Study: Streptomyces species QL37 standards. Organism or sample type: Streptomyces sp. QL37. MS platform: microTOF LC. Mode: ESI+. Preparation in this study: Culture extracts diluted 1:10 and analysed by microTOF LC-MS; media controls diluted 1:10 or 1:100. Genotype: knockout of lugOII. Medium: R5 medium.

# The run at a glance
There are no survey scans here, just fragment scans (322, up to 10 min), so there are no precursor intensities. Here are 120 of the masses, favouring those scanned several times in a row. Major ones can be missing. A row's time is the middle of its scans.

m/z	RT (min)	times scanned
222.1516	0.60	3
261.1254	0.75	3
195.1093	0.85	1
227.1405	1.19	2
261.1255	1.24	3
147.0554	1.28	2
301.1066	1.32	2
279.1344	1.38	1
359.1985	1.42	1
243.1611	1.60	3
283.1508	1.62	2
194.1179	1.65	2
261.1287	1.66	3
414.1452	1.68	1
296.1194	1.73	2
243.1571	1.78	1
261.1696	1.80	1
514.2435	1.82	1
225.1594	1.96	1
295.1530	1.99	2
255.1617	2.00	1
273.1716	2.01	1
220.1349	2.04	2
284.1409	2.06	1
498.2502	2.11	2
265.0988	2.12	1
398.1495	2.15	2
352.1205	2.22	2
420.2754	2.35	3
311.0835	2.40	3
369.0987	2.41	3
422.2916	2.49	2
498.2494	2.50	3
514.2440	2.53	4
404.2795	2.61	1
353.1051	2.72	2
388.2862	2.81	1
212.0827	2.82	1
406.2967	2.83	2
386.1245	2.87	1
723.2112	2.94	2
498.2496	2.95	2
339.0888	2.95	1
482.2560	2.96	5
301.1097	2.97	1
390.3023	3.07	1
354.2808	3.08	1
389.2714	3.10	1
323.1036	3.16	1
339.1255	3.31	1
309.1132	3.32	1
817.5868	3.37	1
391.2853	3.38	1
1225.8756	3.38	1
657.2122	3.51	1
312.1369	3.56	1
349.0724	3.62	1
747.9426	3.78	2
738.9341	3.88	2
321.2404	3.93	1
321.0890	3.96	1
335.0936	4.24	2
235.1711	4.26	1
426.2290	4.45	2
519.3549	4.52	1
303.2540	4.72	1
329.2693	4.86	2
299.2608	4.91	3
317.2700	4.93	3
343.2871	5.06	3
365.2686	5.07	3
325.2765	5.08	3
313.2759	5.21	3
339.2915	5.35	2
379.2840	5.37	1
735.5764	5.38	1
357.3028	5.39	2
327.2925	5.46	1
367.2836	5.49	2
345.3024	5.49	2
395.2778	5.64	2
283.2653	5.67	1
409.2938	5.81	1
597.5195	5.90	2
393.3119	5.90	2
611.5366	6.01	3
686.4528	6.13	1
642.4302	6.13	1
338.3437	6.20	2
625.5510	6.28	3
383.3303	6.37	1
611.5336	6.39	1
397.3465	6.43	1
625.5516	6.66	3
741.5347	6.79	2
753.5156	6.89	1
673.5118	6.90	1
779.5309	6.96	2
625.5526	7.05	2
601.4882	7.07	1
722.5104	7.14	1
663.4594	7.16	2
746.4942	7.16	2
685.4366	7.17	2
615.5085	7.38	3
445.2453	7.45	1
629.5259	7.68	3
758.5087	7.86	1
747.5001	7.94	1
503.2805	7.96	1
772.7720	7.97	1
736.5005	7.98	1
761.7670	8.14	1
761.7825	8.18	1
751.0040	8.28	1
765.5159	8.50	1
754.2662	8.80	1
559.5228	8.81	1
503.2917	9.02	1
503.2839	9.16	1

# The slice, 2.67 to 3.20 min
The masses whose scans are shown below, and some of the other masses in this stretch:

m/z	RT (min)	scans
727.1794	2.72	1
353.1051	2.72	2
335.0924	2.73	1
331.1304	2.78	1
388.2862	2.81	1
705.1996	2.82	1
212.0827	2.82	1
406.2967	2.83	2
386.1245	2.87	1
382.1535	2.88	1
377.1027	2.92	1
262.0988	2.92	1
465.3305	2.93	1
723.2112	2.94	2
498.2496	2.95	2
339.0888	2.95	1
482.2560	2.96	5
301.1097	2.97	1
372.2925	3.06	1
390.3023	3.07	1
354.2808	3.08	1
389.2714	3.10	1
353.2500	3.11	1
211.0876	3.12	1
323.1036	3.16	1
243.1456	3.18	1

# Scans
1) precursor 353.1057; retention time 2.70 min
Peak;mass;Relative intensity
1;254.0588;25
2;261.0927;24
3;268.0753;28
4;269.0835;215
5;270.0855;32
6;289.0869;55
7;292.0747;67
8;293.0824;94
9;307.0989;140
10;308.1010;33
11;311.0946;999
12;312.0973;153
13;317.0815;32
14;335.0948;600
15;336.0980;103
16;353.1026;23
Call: COc1cccc2c1C(=O)c1c(O)cc3c(c1C2=O)C(=O)CC(C)(O)C3 or a close isomer (C20H16O6, [M+H]+).
Ranked candidates for C20H16O6 [M+H]+: COc1cccc2c1C(=O)c1c(O)cc3c(c1C2=O)C(=O)CC(C)(O)C3 46%; other 54%
Assigned peaks: m/z 353.1026 C20H17O6+ (precursor); m/z 335.0948 C20H15O5+ loss of H2O; m/z 311.0946 C18H15O5+ loss of C2H2O; m/z 307.0989 C19H15O4+ loss of CH2O2; m/z 293.0824 C18H13O4+ loss of C2H4O2; m/z 289.0869 C19H13O3+ loss of CH2O2 + H2O; m/z 269.0835 C16H13O4+ loss of C4H4O2

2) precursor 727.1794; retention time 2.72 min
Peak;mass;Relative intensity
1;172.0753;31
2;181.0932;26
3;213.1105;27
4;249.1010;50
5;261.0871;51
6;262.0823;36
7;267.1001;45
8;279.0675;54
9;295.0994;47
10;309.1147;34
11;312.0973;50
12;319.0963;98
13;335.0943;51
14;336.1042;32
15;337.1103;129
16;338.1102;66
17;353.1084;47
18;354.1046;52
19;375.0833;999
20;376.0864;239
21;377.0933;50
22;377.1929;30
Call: Elutes with scan 1, and the two masses fit one molecule, C20H16O6, as [M+H]+ there and [2M+Na]+ here. Likely COc1cccc2c1C(=O)c1c(O)cc3c(c1C2=O)C(=O)CC(C)(O)C3 or a close isomer (C20H16O6, [2M+Na]+). Another ion of the same compound would help confirm this.
Assigned peaks: m/z 261.0871 C16H14NaO2+

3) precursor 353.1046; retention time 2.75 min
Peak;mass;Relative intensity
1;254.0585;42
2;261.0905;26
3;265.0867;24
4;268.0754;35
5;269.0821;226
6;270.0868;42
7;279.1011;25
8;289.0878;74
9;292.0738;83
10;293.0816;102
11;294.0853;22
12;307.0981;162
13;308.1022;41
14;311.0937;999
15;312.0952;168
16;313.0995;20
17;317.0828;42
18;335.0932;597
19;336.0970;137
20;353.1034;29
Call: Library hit: 3,6-dihydroxy-8-methoxy-3-methyl-2,4-dihydrobenzo[a]anthracene-1,7,12-trione; C20H16O6; [M+H]+; COc1cccc2c1C(=O)c1c(O)cc3c(c1C2=O)C(=O)CC(C)(O)C3.
Assigned peaks: m/z 353.1034 C20H17O6+ (precursor); m/z 335.0932 C20H15O5+ loss of H2O; m/z 317.0828 C20H13O4+ loss of 2 H2O; m/z 311.0937 C18H15O5+ loss of C2H2O; m/z 307.0981 C19H15O4+ loss of CH2O2; m/z 293.0816 C18H13O4+ loss of C2H4O2; m/z 289.0878 C19H13O3+ loss of CH2O2 + H2O; m/z 279.1011 C18H15O3+ loss of C2H2O3; m/z 269.0821 C16H13O4+ loss of C4H4O2; m/z 265.0867 C17H13O3+ loss of C3H4O3; m/z 261.0905 C18H13O2+ loss of C2H4O4

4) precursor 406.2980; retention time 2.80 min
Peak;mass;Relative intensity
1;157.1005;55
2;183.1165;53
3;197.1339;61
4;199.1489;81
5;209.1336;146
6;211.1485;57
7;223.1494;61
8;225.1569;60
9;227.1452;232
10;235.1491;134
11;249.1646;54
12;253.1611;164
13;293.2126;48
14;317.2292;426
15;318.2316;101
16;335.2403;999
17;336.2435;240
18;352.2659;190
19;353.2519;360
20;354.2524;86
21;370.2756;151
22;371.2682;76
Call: Likely formula C24H39NO4 ([M+H]+, ion C24H40NO4+).
Ranked candidates for C24H39NO4 [M+H]+: CC(CCC(N)=O)C1CCC2C3C(=O)CC4CC(O)CCC4(C)C3CC(O)C12C (in silico) 15%; other 85%
Assigned peaks: m/z 370.2756 C24H36NO2+ loss of 2 H2O; m/z 352.2659 C24H34NO+ loss of 3 H2O; m/z 335.2403 C24H31O+; m/z 317.2292 C24H29+; m/z 293.2126 C18H29O3+; m/z 223.1494 C17H19+; m/z 211.1485 C16H19+; m/z 209.1336 C16H17+; m/z 199.1489 C15H19+; m/z 197.1339 C15H17+; m/z 183.1165 C14H15+; m/z 157.1005 C12H13+

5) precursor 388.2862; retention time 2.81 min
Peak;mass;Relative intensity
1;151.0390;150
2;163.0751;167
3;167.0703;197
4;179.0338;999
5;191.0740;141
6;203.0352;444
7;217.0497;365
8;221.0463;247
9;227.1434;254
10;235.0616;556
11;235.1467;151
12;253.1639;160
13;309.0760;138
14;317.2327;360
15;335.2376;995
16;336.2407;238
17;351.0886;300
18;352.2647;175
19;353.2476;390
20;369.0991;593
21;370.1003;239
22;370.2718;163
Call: Comes out with scan 4, and together they fit one molecule, C24H39NO4, as [M+H]+ there and [M+H-H2O]+ here. The ion is then C24H38NO3+.

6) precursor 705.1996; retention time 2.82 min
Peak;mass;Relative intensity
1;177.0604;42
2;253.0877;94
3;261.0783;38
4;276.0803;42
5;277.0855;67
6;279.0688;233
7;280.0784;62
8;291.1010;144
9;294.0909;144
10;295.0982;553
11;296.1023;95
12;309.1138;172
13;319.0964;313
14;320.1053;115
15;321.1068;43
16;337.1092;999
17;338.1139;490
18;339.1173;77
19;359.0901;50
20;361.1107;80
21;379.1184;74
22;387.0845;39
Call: Candidate ion formulas, none certain: C40H33O12+ 0.27.

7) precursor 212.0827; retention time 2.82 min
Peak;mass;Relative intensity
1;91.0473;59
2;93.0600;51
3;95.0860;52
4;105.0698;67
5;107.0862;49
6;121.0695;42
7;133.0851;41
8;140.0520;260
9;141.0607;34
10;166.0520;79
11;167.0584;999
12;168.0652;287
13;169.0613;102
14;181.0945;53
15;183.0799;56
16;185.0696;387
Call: Precursor loses HCN to 185.0696, CH3NO to 167.0584. Fragments with one fitting formula: 95.0860 C7H11+. Candidate ion formulas, none certain: C12H10N3O+ 0.44.

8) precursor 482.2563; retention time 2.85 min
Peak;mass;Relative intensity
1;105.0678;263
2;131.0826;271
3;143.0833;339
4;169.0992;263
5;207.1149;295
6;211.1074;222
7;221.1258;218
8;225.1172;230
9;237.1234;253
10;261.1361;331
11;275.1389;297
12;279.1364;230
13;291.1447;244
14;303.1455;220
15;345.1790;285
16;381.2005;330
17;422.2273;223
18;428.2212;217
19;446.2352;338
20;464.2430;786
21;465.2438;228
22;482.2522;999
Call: Ion formula probably C28H36NO6+. This scan alone may not settle the call.
Assigned peaks: m/z 482.2522 C28H36NO6+ (precursor); m/z 464.2430 C28H34NO5+ loss of H2O; m/z 446.2352 C28H32NO4+ loss of 2 H2O; m/z 428.2212 C28H30NO3+ loss of 3 H2O; m/z 279.1364 C19H19O2+; m/z 207.1149 C16H15+; m/z 169.0992 C13H13+

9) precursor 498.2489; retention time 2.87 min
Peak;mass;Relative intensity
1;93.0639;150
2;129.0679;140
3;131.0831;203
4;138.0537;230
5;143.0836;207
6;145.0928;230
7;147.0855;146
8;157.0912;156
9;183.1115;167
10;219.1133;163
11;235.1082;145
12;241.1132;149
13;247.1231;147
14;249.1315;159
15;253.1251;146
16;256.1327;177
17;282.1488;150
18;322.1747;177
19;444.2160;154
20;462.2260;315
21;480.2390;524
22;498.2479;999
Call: Precursor loses H2O to 480.2390, 2 H2O to 462.2260, 3 H2O to 444.2160.

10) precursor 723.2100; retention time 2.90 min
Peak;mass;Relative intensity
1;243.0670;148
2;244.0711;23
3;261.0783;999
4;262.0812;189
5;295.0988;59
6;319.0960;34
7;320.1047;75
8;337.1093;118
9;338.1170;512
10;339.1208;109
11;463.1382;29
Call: Candidate ion formulas, none certain: C40H35O13+ 0.14.

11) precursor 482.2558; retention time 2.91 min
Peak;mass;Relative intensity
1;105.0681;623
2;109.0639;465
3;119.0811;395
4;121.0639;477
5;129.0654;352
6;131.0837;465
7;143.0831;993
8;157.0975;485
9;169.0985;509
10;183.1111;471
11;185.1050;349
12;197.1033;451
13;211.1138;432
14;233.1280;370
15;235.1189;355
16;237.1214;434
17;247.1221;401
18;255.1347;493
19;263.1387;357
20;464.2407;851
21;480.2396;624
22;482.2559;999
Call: Ion formula probably C28H36NO6+. This scan alone may not settle the call.
Assigned peaks: m/z 482.2559 C28H36NO6+ (precursor); m/z 464.2407 C28H34NO5+ loss of H2O; m/z 235.1189 C10H19O6+; m/z 211.1138 C15H15O+; m/z 197.1033 C7H17O6+; m/z 131.0837 C10H11+; m/z 121.0639 C8H9O+; m/z 109.0639 C7H9O+; m/z 105.0681 C8H9+

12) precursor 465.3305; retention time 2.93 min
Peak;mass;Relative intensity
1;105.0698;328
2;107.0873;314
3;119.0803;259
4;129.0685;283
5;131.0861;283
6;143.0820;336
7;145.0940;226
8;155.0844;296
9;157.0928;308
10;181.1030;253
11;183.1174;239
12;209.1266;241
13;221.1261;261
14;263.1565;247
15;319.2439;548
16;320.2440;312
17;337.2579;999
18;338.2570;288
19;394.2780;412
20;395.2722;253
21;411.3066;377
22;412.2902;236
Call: Ion formula probably C26H45N2O5+. This scan alone may not settle the call.
Assigned peaks: m/z 411.3066 C24H43O5+ loss of C2H2N2; m/z 395.2722 C25H35N2O2+; m/z 394.2780 C26H36NO2+; m/z 320.2440 C16H34NO5+; m/z 319.2439 C24H31+; m/z 209.1266 C11H17N2O2+; m/z 183.1174 C14H15+; m/z 181.1030 C14H13+; m/z 155.0844 C12H11+; m/z 143.0820 C6H11N2O2+; m/z 131.0861 C10H11+; m/z 129.0685 C10H9+; m/z 119.0803 C4H11N2O2+; m/z 107.0873 C8H11+; m/z 105.0698 C8H9+

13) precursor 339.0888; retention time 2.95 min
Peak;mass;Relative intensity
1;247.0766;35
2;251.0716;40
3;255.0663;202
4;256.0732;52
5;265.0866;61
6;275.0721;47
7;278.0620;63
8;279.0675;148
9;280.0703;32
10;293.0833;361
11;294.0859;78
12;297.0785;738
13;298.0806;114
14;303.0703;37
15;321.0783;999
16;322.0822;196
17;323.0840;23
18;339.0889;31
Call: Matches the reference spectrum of Rabelomycin. Formula C19H14O6, ion [M+H]+, structure CC1(O)CC(=O)c2c(cc(O)c3c2C(=O)c2cccc(O)c2C3=O)C1.
Assigned peaks: m/z 339.0889 C19H15O6+ (precursor); m/z 321.0783 C19H13O5+ loss of H2O; m/z 297.0785 C17H13O5+ loss of C2H2O; m/z 293.0833 C18H13O4+ loss of CH2O2; m/z 279.0675 C17H11O4+ loss of C2H4O2; m/z 275.0721 C18H11O3+ loss of CH2O2 + H2O; m/z 265.0866 C17H13O3+ loss of C2H2O3; m/z 255.0663 C15H11O4+ loss of C4H4O2; m/z 251.0716 C16H11O3+ loss of C3H4O3; m/z 247.0766 C17H11O2+ loss of C2H4O4

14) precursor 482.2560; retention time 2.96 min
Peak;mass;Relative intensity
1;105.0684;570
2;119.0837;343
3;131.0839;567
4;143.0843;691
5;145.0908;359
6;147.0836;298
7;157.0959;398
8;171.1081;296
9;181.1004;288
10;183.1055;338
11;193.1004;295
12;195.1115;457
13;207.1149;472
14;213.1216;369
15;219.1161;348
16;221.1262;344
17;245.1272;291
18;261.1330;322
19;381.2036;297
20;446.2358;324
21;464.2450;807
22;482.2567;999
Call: Ion formula probably C28H36NO6+.
Assigned peaks: m/z 482.2567 C28H36NO6+ (precursor); m/z 464.2450 C28H34NO5+ loss of H2O; m/z 446.2358 C28H32NO4+ loss of 2 H2O; m/z 381.2036 C24H29O4+; m/z 261.1330 C12H21O6+; m/z 219.1161 C17H15+; m/z 207.1149 C16H15+; m/z 193.1004 C15H13+; m/z 181.1004 C14H13+; m/z 143.0843 C11H11+; m/z 131.0839 C10H11+; m/z 119.0837 C9H11+; m/z 105.0684 C8H9+

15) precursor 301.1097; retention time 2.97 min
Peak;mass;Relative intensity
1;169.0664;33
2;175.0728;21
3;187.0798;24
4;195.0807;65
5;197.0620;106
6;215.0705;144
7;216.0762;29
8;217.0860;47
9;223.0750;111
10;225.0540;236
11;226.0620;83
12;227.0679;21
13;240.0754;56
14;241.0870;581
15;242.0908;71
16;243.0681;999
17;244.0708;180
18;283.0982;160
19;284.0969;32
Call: Likely formula C17H16O5 ([M+H]+, ion C17H17O5+).
Ranked candidates for C17H16O5 [M+H]+: 4-epi-julichrome Q10, CC(=O)C1c2cc3cccc(O)c3c(O)c2C(=O)CC1(C)O 21%; CC(=O)CC1(O)CC(=O)c2c(cc3cccc(O)c3c2O)C1 (in silico) 7%; other 72%
Assigned peaks: m/z 283.0982 C17H15O4+ loss of H2O; m/z 241.0870 C15H13O3+ loss of C2H4O2; m/z 225.0540 C14H9O3+ loss of C3H8O2; m/z 223.0750 C15H11O2+ loss of C2H6O3; m/z 217.0860 C13H13O3+ loss of C4H4O2; m/z 215.0705 C13H11O3+ loss of C4H6O2; m/z 197.0620 C13H9O2+; m/z 195.0807 C14H11O+

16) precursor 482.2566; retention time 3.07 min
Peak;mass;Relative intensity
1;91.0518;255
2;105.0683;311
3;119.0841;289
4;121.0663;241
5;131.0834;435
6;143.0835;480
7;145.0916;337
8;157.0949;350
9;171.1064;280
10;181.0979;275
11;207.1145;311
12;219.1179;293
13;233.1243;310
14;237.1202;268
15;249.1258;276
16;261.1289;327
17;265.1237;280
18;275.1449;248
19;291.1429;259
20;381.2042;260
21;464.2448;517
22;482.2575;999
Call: Ion formula probably C28H36NO6+.
Assigned peaks: m/z 482.2575 C28H36NO6+ (precursor); m/z 464.2448 C28H34NO5+ loss of H2O; m/z 381.2042 C24H29O4+; m/z 275.1449 C20H19O+; m/z 265.1237 C18H17O2+; m/z 261.1289 C19H17O+; m/z 249.1258 C18H17O+; m/z 219.1179 C17H15+; m/z 207.1145 C16H15+; m/z 121.0663 C8H9O+; m/z 119.0841 C9H11+; m/z 105.0683 C8H9+

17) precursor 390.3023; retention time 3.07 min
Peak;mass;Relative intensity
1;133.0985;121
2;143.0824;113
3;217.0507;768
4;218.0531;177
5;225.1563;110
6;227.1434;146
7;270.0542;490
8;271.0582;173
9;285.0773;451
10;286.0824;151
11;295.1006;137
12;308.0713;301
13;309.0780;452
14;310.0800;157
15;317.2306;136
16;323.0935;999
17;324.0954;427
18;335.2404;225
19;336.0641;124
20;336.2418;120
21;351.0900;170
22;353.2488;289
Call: Ion formula probably C24H40NO3+. This scan alone may not settle the call. Some main peaks are unassigned, so the spectrum may be mixed.

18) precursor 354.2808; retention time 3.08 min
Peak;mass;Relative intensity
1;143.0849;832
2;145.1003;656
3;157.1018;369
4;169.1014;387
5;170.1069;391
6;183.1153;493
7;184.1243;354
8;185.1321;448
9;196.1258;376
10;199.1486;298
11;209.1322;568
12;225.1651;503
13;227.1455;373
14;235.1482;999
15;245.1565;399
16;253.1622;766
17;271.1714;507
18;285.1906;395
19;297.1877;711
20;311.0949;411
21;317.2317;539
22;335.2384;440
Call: Composition C24H36NO+; not identified further. Another ion of the same compound would help confirm this.

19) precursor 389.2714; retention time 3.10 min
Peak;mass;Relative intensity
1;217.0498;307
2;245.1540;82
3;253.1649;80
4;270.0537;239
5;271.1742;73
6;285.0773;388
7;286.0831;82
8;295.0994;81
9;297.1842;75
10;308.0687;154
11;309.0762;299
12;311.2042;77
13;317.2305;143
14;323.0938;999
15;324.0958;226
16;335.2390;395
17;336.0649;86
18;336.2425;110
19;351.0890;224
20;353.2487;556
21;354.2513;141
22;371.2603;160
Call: Likely formula C24H36O4 ([M+H]+, ion C24H37O4+). Some main peaks are unassigned, so the spectrum may be mixed.

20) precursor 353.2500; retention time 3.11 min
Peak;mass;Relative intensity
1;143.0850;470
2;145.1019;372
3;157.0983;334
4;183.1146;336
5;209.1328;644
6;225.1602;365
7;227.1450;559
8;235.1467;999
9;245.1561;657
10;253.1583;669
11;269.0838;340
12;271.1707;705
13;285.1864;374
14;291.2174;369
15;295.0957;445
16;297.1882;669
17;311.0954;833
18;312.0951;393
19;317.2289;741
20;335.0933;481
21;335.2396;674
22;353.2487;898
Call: Elutes with scan 19, and together they fit one molecule, C24H36O4, as [M+H]+ there and [M+H-2H2O]+ here. That would make the ion C24H33O2+.
Assigned peaks: m/z 353.2487 C24H33O2+ (precursor); m/z 335.2396 C24H31O+ loss of H2O; m/z 317.2289 C24H29+ loss of 2 H2O; m/z 297.1882 C20H25O2+ loss of C4H8; m/z 285.1864 C19H25O2+ loss of C5H8; m/z 271.1707 C18H23O2+ loss of C6H10; m/z 253.1583 C18H21O+; m/z 245.1561 C16H21O2+; m/z 235.1467 C18H19+; m/z 227.1450 C16H19O+; m/z 209.1328 C16H17+; m/z 183.1146 C14H15+; m/z 145.1019 C11H13+; m/z 143.0850 C11H11+

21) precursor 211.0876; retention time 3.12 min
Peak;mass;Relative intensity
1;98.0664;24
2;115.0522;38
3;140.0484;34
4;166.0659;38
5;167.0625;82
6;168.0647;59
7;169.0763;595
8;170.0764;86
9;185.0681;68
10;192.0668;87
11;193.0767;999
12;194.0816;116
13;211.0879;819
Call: Level 2: 1-acetyl beta carboline | C13H10N2O | [M+H]+ | CC(=O)c1nccc2c1[nH]c1ccccc12.
Assigned peaks: m/z 211.0879 C13H11N2O+ (precursor); m/z 193.0767 C13H9N2+ loss of H2O; m/z 169.0763 C11H9N2+ loss of C2H2O; m/z 166.0659 C12H8N+ loss of CH3NO

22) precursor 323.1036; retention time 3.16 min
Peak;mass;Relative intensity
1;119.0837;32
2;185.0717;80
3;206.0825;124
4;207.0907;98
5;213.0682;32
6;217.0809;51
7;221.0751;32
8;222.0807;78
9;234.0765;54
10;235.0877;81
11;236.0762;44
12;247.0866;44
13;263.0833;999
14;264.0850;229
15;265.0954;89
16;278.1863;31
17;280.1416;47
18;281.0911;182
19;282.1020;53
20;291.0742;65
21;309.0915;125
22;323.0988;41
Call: Tentatively COC(=O)c1cc2c([nH]c3ccccc32)c(-c2ccc(CO)o2)n1 (C18H14N2O4, [M+H]+).
Ranked candidates for C18H14N2O4 [M+H]+: COC(=O)c1cc2c([nH]c3ccccc32)c(-c2ccc(CO)o2)n1 59%; other 41%
Assigned peaks: m/z 323.0988 C18H15N2O4+ (precursor); m/z 291.0742 C17H11N2O3+ loss of CH4O; m/z 281.0911 C16H13N2O3+ loss of C2H2O; m/z 265.0954 C16H13N2O2+ loss of C2H2O2; m/z 263.0833 C16H11N2O2+ loss of C2H4O2; m/z 247.0866 C16H11N2O+ loss of C2H4O3; m/z 235.0877 C15H11N2O+ loss of C3H4O3; m/z 234.0765 C12H12NO4+ loss of C6H3N; m/z 207.0907 C14H11N2+; m/z 185.0717 C11H9N2O+

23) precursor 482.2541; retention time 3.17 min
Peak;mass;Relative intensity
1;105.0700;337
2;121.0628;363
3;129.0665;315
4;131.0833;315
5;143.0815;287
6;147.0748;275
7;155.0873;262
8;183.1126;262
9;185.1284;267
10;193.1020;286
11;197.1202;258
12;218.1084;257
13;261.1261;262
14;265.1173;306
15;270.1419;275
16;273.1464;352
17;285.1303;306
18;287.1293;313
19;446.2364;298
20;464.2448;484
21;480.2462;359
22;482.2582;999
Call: Ion formula probably C28H36NO6+. This scan alone may not settle the call.
Assigned peaks: m/z 482.2582 C28H36NO6+ (precursor); m/z 464.2448 C28H34NO5+ loss of H2O; m/z 446.2364 C28H32NO4+ loss of 2 H2O; m/z 287.1293 C17H19O4+; m/z 285.1303 C14H21O6+; m/z 273.1464 C17H21O3+; m/z 261.1261 C19H17O+; m/z 193.1020 C15H13+; m/z 155.0873 C12H11+; m/z 105.0700 C8H9+

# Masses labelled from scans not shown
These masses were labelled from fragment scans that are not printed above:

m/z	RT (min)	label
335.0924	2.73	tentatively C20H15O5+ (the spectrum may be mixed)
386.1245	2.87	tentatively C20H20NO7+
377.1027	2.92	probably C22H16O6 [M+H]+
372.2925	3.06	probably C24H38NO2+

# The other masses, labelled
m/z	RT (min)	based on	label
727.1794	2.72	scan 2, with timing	probably [2M+Na]+ of the molecule that gives 353.1051 (C20H16O6)
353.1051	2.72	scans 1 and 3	COc1cccc2c1C(=O)c1c(O)cc3c(c1C2=O)C(=O)CC(C)(O)C3 or an isomer, C20H16O6 [M+H]+
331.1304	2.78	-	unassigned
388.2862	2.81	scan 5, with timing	probably [M+H-H2O]+ of the molecule that gives 406.2967 (C24H39NO4)
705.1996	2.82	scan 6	unassigned
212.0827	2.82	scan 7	unassigned
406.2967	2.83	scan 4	probably C24H39NO4 [M+H]+
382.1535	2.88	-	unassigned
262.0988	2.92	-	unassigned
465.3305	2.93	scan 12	tentatively C26H45N2O5+
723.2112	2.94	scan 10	unassigned
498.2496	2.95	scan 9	unassigned
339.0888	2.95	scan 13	putatively Rabelomycin, C19H14O6 [M+H]+
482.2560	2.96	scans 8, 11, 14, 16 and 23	tentatively C28H36NO6+
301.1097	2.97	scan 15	probably C17H16O5 [M+H]+
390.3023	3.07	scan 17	tentatively C24H40NO3+ (the spectrum may be mixed)
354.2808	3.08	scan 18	probably C24H36NO+
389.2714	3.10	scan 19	probably C24H36O4 [M+H]+ (the spectrum may be mixed)
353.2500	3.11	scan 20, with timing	probably [M+H-2H2O]+ of the molecule that gives 389.2714 (C24H36O4)
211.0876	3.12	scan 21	putatively 1-acetyl beta carboline, C13H10N2O [M+H]+
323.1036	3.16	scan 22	tentatively COC(=O)c1cc2c([nH]c3ccccc32)c(-c2ccc(CO)o2)n1, C18H14N2O4 [M+H]+
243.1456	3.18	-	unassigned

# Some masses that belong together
- At 2.72 min, 2 masses probably come from one molecule, COc1cccc2c1C(=O)c1c(O)cc3c(c1C2=O)C(=O)CC(C)(O)C3 or an isomer (C20H16O6): 353.1051 [M+H]+ and 727.1794 [2M+Na]+.
- At 2.83 min, 2 masses probably come from one molecule, C24H39NO4: 406.2967 [M+H]+ and 388.2862 [M+H-H2O]+.
- At 3.10 min, 2 masses probably come from one molecule, C24H36O4: 389.2714 [M+H]+ and 353.2500 [M+H-2H2O]+.